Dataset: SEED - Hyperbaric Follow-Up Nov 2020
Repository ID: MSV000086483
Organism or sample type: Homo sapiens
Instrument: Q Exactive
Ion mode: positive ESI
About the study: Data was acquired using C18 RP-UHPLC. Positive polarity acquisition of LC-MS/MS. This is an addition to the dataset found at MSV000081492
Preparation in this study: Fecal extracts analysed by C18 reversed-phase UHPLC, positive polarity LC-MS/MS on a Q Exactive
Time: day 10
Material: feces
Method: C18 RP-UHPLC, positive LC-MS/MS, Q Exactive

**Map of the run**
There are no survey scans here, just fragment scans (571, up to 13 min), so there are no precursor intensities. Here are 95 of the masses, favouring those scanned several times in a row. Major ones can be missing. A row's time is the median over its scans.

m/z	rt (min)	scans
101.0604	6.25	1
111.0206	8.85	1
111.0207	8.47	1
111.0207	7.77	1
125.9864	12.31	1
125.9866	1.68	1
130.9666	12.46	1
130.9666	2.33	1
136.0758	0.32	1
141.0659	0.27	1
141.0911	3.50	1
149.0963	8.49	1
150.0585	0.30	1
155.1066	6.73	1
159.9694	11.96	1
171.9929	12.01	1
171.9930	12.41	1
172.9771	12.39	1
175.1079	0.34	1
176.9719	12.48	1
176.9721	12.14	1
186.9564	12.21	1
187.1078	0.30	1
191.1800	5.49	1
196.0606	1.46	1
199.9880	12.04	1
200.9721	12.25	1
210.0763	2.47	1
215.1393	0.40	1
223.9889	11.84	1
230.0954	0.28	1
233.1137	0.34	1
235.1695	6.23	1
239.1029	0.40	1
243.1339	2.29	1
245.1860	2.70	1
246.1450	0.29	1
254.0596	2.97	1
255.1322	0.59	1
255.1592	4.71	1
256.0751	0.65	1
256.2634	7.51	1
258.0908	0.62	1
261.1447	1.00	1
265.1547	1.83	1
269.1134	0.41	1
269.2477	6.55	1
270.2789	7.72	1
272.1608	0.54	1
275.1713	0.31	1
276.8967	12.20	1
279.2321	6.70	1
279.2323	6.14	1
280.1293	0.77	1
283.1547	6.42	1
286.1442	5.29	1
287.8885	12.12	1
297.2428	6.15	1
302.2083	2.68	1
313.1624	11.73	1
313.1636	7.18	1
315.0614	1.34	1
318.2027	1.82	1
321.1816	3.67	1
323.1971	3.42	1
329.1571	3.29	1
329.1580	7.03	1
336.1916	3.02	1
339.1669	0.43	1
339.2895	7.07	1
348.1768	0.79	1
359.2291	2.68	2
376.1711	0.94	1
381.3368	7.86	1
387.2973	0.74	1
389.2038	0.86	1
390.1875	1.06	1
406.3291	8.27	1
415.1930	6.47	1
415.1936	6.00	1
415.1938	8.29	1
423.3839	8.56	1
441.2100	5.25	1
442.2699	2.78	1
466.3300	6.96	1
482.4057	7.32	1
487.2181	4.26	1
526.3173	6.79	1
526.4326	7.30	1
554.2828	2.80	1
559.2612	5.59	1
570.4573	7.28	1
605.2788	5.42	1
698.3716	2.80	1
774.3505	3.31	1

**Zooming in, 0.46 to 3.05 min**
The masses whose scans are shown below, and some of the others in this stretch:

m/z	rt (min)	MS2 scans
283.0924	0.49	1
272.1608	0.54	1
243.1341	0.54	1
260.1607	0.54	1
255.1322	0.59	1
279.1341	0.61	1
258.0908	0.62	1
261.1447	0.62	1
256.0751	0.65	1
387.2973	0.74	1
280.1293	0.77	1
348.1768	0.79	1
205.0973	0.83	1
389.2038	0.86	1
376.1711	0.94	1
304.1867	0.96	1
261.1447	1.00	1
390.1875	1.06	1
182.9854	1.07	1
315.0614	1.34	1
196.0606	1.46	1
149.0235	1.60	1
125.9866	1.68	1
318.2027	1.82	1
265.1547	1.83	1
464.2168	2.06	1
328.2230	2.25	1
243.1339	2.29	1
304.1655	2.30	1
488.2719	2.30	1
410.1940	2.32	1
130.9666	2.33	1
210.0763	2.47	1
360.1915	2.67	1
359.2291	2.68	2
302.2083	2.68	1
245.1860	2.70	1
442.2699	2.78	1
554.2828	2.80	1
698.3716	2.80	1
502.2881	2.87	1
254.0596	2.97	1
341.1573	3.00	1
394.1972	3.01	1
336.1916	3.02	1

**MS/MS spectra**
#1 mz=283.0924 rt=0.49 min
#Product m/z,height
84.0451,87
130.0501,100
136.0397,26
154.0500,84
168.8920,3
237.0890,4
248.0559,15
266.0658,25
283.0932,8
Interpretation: C12H15N2O6+; most likely C12H14N2O6 as [M+H]+. No structure assigned. Estimated probability 1.00. Class: Carboxylic acids and derivatives.
Chance of each structure for C12H14N2O6 [M+H]+:
  NC(CCC(=O)Nc1ccc(O)c(C(=O)O)c1)C(=O)O: 0.06
  NC(CCC(=O)Nc1cc(C(=O)O)ccc1O)C(=O)O (in silico): 0.04
  not listed: 0.90
Assigned peaks:
  283.0932 C12H15N2O6+ precursor
  266.0658 C12H12NO6+ (loss of NH3)
  248.0559 C12H10NO5+ (loss of H2O + NH3)
  154.0500 C7H8NO3+
  136.0397 C7H6NO2+
  130.0501 C5H8NO3+
  84.0451 C4H6NO+

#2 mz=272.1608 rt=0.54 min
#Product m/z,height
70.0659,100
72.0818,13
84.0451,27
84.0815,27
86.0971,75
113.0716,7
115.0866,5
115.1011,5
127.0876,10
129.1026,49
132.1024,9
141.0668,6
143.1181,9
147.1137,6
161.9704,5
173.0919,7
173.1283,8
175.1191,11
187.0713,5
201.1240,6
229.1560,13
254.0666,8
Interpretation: C12H22N3O4+; most likely C12H21N3O4 as [M+H]+. No structure assigned. Estimated probability 0.97. Class: Carboxylic acids and derivatives.
Assigned peaks:
  229.1560 C11H21N2O3+ (loss of HNCO)
  201.1240 C9H17N2O3+ (loss of C3H5NO)
  187.0713 C7H11N2O4+ (loss of C5H11N)
  173.1283 C8H17N2O2+ (loss of C4H5NO2)
  173.0919 C7H13N2O3+ (loss of C5H9NO)
  147.1137 C6H15N2O2+
  143.1181 C7H15N2O+
  141.0668 C6H9N2O2+
  132.1024 C6H14NO2+
  129.1026 C6H13N2O+
  127.0876 C6H11N2O+
  115.0866 C5H11N2O+
  113.0716 C5H9N2O+
  86.0971 C5H12N+
  84.0815 C5H10N+
  84.0451 C4H6NO+
  72.0818 C4H10N+
  70.0659 C4H8N+

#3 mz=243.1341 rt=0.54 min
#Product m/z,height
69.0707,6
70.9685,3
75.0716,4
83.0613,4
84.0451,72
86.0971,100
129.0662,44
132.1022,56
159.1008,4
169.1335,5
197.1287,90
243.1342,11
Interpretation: Composition C11H19N2O4+; not identified further. Estimated probability 1.00.
Assigned peaks:
  243.1342 C11H19N2O4+ precursor
  197.1287 C10H17N2O2+ (loss of CH2O2)
  169.1335 C9H17N2O+ (loss of C2H2O3)
  132.1022 C6H14NO2+
  129.0662 C5H9N2O2+
  86.0971 C5H12N+
  84.0451 C4H6NO+
  69.0707 C5H9+

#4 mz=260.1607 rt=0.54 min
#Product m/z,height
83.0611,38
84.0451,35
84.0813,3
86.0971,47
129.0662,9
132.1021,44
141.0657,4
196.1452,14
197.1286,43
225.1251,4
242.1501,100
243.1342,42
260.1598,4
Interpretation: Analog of gamma-Glutamylleucine (CC(C)CC(N=C(O)CCC(N)C(=O)O)C(=O)O); mass difference -0.9840, +HN -O. (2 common, 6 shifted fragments) So [M+H]+ of C11H21N3O4. The link is tentative.
Assigned peaks:
  260.1598 C11H22N3O4+ precursor
  243.1342 C11H19N2O4+ (loss of NH3)
  242.1501 C11H20N3O3+ (loss of H2O)
  197.1286 C10H17N2O2+ (loss of CH5NO2)
  141.0657 C6H9N2O2+
  132.1021 C6H14NO2+
  129.0662 C5H9N2O2+
  86.0971 C5H12N+
  84.0451 C4H6NO+
  83.0611 C4H7N2+

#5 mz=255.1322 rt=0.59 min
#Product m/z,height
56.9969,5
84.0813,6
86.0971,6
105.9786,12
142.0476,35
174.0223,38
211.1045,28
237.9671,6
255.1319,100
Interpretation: Small ions: 86.0971 C5H12N+, 84.0813 C5H10N+, 56.9969 C2HO2+. Often a marker: 86.0971 (leucine or isoleucine immonium), 84.0813 (lysine or pipecolate immonium); isomers are possible. No formula scored well. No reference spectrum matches.

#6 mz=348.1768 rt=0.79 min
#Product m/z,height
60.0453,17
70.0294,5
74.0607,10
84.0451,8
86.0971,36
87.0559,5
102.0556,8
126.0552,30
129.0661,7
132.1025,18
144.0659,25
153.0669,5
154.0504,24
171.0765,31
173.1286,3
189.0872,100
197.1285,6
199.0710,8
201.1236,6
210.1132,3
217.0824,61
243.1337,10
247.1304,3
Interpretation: C14H26N3O7+; most likely C14H25N3O7 as [M+H]+. No structure assigned. Estimated probability 0.98. Class: Carboxylic acids and derivatives.
Chance of each structure for C14H25N3O7 [M+H]+:
  Ser-Glu-Leu, CC(C)CC(NC(=O)C(CCC(=O)O)NC(=O)C(N)CO)C(=O)O: 0.24
  Ser-Glu-Ile, CCC(C)C(NC(=O)C(CCC(=O)O)NC(=O)C(N)CO)C(=O)O: 0.07
  not listed: 0.69
Assigned peaks:
  243.1337 C11H19N2O4+
  217.0824 C8H13N2O5+
  201.1236 C9H17N2O3+
  199.0710 C8H11N2O4+
  197.1285 C10H17N2O2+
  189.0872 C7H13N2O4+
  171.0765 C7H11N2O3+
  154.0504 C7H8NO3+
  153.0669 C7H9N2O2+
  144.0659 C6H10NO3+
  132.1025 C6H14NO2+
  129.0661 C5H9N2O2+
  126.0552 C6H8NO2+
  102.0556 C4H8NO2+
  87.0559 C3H7N2O+
  86.0971 C5H12N+
  84.0451 C4H6NO+
  74.0607 C3H8NO+
  70.0294 C3H4NO+
  60.0453 C2H6NO+

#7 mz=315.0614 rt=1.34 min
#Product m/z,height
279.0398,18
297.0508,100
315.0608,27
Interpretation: C15H11N2O6+; most likely C15H10N2O6 as [M+H]+. No structure assigned. Estimated probability 0.84.
Chance of each structure for C15H10N2O6 [M+H]+:
  O=Cc1cc(N=Nc2ccccc2C(=O)O)c(O)c(C(=O)O)c1: 0.22
  not listed: 0.78
Assigned peaks:
  315.0608 C15H11N2O6+ precursor
  297.0508 C15H9N2O5+ (loss of H2O)

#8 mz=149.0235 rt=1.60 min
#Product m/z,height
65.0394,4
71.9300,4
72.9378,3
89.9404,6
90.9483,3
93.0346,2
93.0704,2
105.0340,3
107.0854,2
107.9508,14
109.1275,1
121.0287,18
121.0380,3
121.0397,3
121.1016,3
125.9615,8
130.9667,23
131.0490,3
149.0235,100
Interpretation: Reads as inorganic or metal-containing ion. Estimated probability 0.80.

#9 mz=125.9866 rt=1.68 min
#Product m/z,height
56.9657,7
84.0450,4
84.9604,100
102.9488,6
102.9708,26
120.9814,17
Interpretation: Probably not a sample metabolite as such: calcium adduct ion, CaC3H4NO2+. Estimated probability 0.65.

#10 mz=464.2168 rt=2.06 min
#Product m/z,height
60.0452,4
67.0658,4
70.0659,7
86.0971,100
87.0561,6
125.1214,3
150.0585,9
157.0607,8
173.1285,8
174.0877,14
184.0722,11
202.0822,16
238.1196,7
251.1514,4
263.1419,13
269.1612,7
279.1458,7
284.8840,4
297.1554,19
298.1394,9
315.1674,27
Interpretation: C18H34N5O7S+; most likely C18H33N5O7S as [M+H]+. No structure assigned. Estimated probability 0.83.
Chance of each structure for C18H33N5O7S [M+H]+:
  CCC(C)C(NC(=O)C(CO)NC(=O)C(N)CC(N)=O)C(=O)NC(CCSC)C(=O)O (in silico): 0.10
  CSCCC(NC(=O)C(CC(C)C)NC(=O)C(CO)NC(=O)C(N)CC(N)=O)C(=O)O (in silico): 0.06
  not listed: 0.84
Assigned peaks:
  315.1674 C13H23N4O5+
  279.1458 C13H19N4O3+
  269.1612 C12H21N4O3+
  251.1514 C12H19N4O2+
  238.1196 C11H16N3O3+
  202.0822 C7H12N3O4+
  174.0877 C6H12N3O3+
  173.1285 C8H17N2O2+
  157.0607 C6H9N2O3+
  150.0585 C5H12NO2S+
  87.0561 C3H7N2O+
  86.0971 C5H12N+
  70.0659 C4H8N+
  60.0452 C2H6NO+

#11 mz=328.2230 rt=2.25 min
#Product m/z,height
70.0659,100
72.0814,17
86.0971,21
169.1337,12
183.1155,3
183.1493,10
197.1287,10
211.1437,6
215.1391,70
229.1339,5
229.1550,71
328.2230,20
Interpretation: Tentatively Diprotin B, CC(C)CC(NC(=O)C1CCCN1C(=O)C(N)C(C)C)C(=O)O or a related isomer (C16H29N3O4, [M+H]+). Estimated probability 0.52.
Chance of each structure for C16H29N3O4 [M+H]+:
  Diprotin B, CC(C)CC(NC(=O)C1CCCN1C(=O)C(N)C(C)C)C(=O)O: 0.30
  CCC(C)C(NC(=O)C1CCCN1C(=O)C(N)C(C)C)C(=O)O: 0.11
  not listed: 0.59
Assigned peaks:
  328.2230 C16H30N3O4+ precursor
  229.1550 C11H21N2O3+ (loss of C5H9NO)
  229.1339 C14H17N2O+
  215.1391 C10H19N2O3+
  211.1437 C11H19N2O2+
  197.1287 C10H17N2O2+
  183.1493 C10H19N2O+
  169.1337 C9H17N2O+
  86.0971 C5H12N+
  72.0814 C4H10N+
  70.0659 C4H8N+

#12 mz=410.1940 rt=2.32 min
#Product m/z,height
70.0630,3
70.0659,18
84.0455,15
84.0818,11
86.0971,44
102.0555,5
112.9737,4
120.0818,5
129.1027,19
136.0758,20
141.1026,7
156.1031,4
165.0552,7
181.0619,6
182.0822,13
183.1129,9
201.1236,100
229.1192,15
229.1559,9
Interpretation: Tentatively Asp-Ile-Tyr, CCC(C)C(NC(=O)C(N)CC(=O)O)C(=O)NC(Cc1ccc(O)cc1)C(=O)O or a related isomer (C19H27N3O7, [M+H]+). Estimated probability 0.52. Class: Polypeptides.
Chance of each structure for C19H27N3O7 [M+H]+:
  Asp-Ile-Tyr, CCC(C)C(NC(=O)C(N)CC(=O)O)C(=O)NC(Cc1ccc(O)cc1)C(=O)O: 0.32
  Asp-Leu-Tyr, CC(C)CC(NC(=O)C(N)CC(=O)O)C(=O)NC(Cc1ccc(O)cc1)C(=O)O: 0.08
  not listed: 0.60
Assigned peaks:
  229.1559 C11H21N2O3+
  229.1192 C10H17N2O4+
  201.1236 C9H17N2O3+
  183.1129 C9H15N2O2+
  182.0822 C9H12NO3+
  181.0619 C8H9N2O3+
  165.0552 C9H9O3+
  141.1026 C7H13N2O+
  136.0758 C8H10NO+
  129.1027 C6H13N2O+
  120.0818 C8H10N+
  102.0555 C4H8NO2+
  86.0971 C5H12N+
  84.0818 C5H10N+
  84.0455 C4H6NO+
  70.0659 C4H8N+

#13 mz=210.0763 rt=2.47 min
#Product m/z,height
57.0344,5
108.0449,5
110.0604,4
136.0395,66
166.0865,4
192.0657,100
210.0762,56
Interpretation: [M+H]+ of C10H11NO4, probably 2-hydroxy-5-(propanoylamino)benzoic acid, CCC(=O)Nc1ccc(O)c(C(=O)O)c1. Estimated probability 0.75.
Chance of each structure for C10H11NO4 [M+H]+:
  2-hydroxy-5-(propanoylamino)benzoic acid, CCC(=O)Nc1ccc(O)c(C(=O)O)c1: 0.75
  5-amino-2-hydroxy-3-propanoylbenzoic acid, CCC(=O)c1cc(N)cc(C(=O)O)c1O: 0.05
  not listed: 0.20
Assigned peaks:
  210.0762 C10H12NO4+ precursor
  192.0657 C10H10NO3+ (loss of H2O)
  136.0395 C7H6NO2+ (loss of C3H6O2)
  108.0449 C6H6NO+
  57.0344 C3H5O+

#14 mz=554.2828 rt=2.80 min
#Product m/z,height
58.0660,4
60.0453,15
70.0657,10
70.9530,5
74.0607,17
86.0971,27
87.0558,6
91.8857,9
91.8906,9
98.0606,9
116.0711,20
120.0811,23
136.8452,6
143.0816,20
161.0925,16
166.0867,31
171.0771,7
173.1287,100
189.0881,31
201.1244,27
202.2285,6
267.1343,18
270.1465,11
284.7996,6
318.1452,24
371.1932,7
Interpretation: C25H40N5O9+; most likely C25H39N5O9 as [M+H]+. No structure assigned. Estimated probability 0.84.
Chance of each structure for C25H39N5O9 [M+H]+:
  CC(C)CC(NC(=O)C(N)CO)C(=O)NC(CO)C(=O)NC(C(=O)NC(Cc1ccccc1)C(=O)O)C(C)O (in silico): 0.07
  CCC(C)C(NC(=O)C(N)CO)C(=O)NC(CO)C(=O)NC(C(=O)NC(Cc1ccccc1)C(=O)O)C(C)O (in silico): 0.04
  not listed: 0.89
Assigned peaks:
  371.1932 C16H27N4O6+
  318.1452 C16H20N3O4+
  267.1343 C13H19N2O4+
  202.2285 C11H28N3+
  201.1244 C9H17N2O3+
  189.0881 C7H13N2O4+
  173.1287 C8H17N2O2+
  171.0771 C7H11N2O3+
  166.0867 C9H12NO2+
  161.0925 C6H13N2O3+
  143.0816 C6H11N2O2+
  120.0811 C8H10N+
  116.0711 C5H10NO2+
  98.0606 C5H8NO+
  87.0558 C3H7N2O+
  86.0971 C5H12N+
  74.0607 C3H8NO+
  70.0657 C4H8N+
  60.0453 C2H6NO+
  58.0660 C3H8N+

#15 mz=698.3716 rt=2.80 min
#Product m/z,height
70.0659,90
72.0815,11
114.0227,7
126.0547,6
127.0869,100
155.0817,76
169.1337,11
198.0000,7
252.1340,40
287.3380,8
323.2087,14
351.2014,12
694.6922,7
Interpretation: C31H52N7O11+; most likely C31H51N7O11 as [M+H]+. No structure assigned. Estimated probability 0.89. Class: Polypeptides.
Chance of each structure for C31H51N7O11 [M+H]+:
  CCC(C)C(NC(=O)C(CCC(=O)O)NC(=O)C(CO)NC(=O)C(NC(=O)C1CCCN1C(=O)C1CCCN1C(=O)CN)C(C)C)C(=O)O (in silico): 0.07
  CC(C)CC(NC(=O)C(CCC(=O)O)NC(=O)C(CO)NC(=O)C(NC(=O)C1CCCN1C(=O)C1CCCN1C(=O)CN)C(C)C)C(=O)O (in silico): 0.06
  not listed: 0.87
Assigned peaks:
  351.2014 C16H31O8+
  323.2087 C16H27N4O3+
  252.1340 C12H18N3O3+
  169.1337 C9H17N2O+
  155.0817 C7H11N2O2+
  127.0869 C6H11N2O+
  126.0547 C6H8NO2+
  72.0815 C4H10N+
  70.0659 C4H8N+

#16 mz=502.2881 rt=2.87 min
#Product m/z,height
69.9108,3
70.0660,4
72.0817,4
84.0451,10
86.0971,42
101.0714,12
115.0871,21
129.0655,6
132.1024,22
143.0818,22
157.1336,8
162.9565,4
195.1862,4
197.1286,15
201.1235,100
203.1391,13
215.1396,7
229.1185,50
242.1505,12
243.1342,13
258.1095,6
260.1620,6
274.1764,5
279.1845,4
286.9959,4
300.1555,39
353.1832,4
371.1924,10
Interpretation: C22H40N5O8+; most likely C22H39N5O8 as [M+H]+. No structure assigned. Estimated probability 0.78.
Assigned peaks:
  371.1924 C16H27N4O6+
  353.1832 C16H25N4O5+
  300.1555 C13H22N3O5+
  274.1764 C12H24N3O4+
  260.1620 C11H22N3O4+
  258.1095 C10H16N3O5+
  243.1342 C11H19N2O4+
  242.1505 C11H20N3O3+
  229.1185 C10H17N2O4+
  215.1396 C10H19N2O3+
  203.1391 C9H19N2O3+
  201.1235 C9H17N2O3+
  197.1286 C10H17N2O2+
  195.1862 C12H23N2+
  157.1336 C8H17N2O+
  143.0818 C6H11N2O2+
  132.1024 C6H14NO2+
  129.0655 C5H9N2O2+
  115.0871 C5H11N2O+
  101.0714 C4H9N2O+
  86.0971 C5H12N+
  84.0451 C4H6NO+
  70.0660 C4H8N+

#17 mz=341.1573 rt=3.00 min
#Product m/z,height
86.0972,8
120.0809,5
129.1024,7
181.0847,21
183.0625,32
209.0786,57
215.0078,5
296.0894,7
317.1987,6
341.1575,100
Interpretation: Small ions: 129.1024 C6H13N2O+, 120.0809 C8H10N+. Candidate ion formulas, none certain: C13H21N6O5+ 0.12. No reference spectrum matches.

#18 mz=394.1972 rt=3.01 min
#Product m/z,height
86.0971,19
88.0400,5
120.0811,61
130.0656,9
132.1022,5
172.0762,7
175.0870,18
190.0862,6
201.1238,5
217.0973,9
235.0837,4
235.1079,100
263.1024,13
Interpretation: C19H28N3O6+; most likely C19H27N3O6 as [M+H]+. No structure assigned. Estimated probability 1.00.
Assigned peaks:
  263.1024 C13H15N2O4+
  235.1079 C12H15N2O3+
  217.0973 C12H13N2O2+
  201.1238 C9H17N2O3+
  190.0862 C11H12NO2+
  175.0870 C10H11N2O+
  172.0762 C11H10NO+
  132.1022 C6H14NO2+
  130.0656 C9H8N+
  120.0811 C8H10N+
  88.0400 C3H6NO2+
  86.0971 C5H12N+

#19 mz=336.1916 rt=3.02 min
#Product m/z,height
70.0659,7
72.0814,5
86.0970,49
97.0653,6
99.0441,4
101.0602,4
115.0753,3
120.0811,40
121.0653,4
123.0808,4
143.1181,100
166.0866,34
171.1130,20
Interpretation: C17H26N3O4+; most likely C17H25N3O4 as [M+H]+. No structure assigned. Estimated probability 0.98.
Chance of each structure for C17H25N3O4 [M+H]+:
  Gly-Ile-Phe, CCC(C)C(NC(=O)CN)C(=O)NC(Cc1ccccc1)C(=O)O: 0.22
  Gly-Leu-Phe, CC(C)CC(NC(=O)CN)C(=O)NC(Cc1ccccc1)C(=O)O: 0.19
  not listed: 0.59
Assigned peaks:
  171.1130 C8H15N2O2+
  166.0866 C9H12NO2+
  143.1181 C7H15N2O+
  123.0808 C8H11O+
  120.0811 C8H10N+
  97.0653 C6H9O+
  86.0970 C5H12N+
  72.0814 C4H10N+
  70.0659 C4H8N+

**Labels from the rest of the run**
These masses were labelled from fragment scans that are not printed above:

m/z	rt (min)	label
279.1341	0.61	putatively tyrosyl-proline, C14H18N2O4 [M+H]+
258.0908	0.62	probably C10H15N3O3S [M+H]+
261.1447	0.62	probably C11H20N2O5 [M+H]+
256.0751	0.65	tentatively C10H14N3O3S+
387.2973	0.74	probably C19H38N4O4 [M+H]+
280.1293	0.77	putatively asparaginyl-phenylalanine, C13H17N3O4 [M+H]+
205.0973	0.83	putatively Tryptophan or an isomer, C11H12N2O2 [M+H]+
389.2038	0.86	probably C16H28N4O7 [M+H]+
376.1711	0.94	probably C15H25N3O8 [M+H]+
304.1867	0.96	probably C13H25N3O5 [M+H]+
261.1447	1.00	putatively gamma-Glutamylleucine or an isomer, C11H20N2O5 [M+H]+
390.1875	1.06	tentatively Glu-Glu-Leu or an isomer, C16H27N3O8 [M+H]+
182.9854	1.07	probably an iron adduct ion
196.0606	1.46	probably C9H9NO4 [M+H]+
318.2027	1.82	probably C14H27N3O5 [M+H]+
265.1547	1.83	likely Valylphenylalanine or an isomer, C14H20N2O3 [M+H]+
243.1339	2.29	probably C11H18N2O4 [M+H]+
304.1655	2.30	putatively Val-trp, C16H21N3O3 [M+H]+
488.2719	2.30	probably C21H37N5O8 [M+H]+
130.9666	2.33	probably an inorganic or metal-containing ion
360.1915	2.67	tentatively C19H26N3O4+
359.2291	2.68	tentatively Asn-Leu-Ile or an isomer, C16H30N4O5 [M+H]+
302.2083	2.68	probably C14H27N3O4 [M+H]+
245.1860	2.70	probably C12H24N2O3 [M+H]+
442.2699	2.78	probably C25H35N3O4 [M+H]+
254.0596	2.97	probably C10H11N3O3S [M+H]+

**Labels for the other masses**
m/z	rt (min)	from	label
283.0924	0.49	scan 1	probably C12H14N2O6 [M+H]+
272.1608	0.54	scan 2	probably C12H21N3O4 [M+H]+
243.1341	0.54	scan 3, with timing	probably [M+H-NH3]+ of the molecule that gives 260.1607 (C11H21N3O4)
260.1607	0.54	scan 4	probably C11H21N3O4 [M+H]+
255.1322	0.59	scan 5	unassigned
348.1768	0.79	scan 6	probably C14H25N3O7 [M+H]+
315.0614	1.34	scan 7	probably C15H10N2O6 [M+H]+
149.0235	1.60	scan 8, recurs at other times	probably an inorganic or metal-containing ion (perhaps background, or a peak's tail)
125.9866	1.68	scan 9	probably a calcium adduct ion
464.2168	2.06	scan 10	probably C18H33N5O7S [M+H]+
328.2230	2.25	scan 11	tentatively Diprotin B or an isomer, C16H29N3O4 [M+H]+
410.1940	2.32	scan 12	tentatively Asp-Ile-Tyr or an isomer, C19H27N3O7 [M+H]+
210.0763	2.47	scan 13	likely 2-hydroxy-5-(propanoylamino)benzoic acid, C10H11NO4 [M+H]+
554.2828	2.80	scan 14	probably C25H39N5O9 [M+H]+
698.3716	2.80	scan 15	probably C31H51N7O11 [M+H]+
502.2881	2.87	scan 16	probably C22H39N5O8 [M+H]+
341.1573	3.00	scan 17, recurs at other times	unassigned (perhaps background, or a peak's tail)
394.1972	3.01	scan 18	probably C19H27N3O6 [M+H]+
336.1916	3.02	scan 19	probably C17H25N3O4 [M+H]+

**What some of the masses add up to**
- At 0.54 min, 2 masses probably come from one molecule, C11H21N3O4: 260.1607 [M+H]+ and 243.1341 [M+H-NH3]+.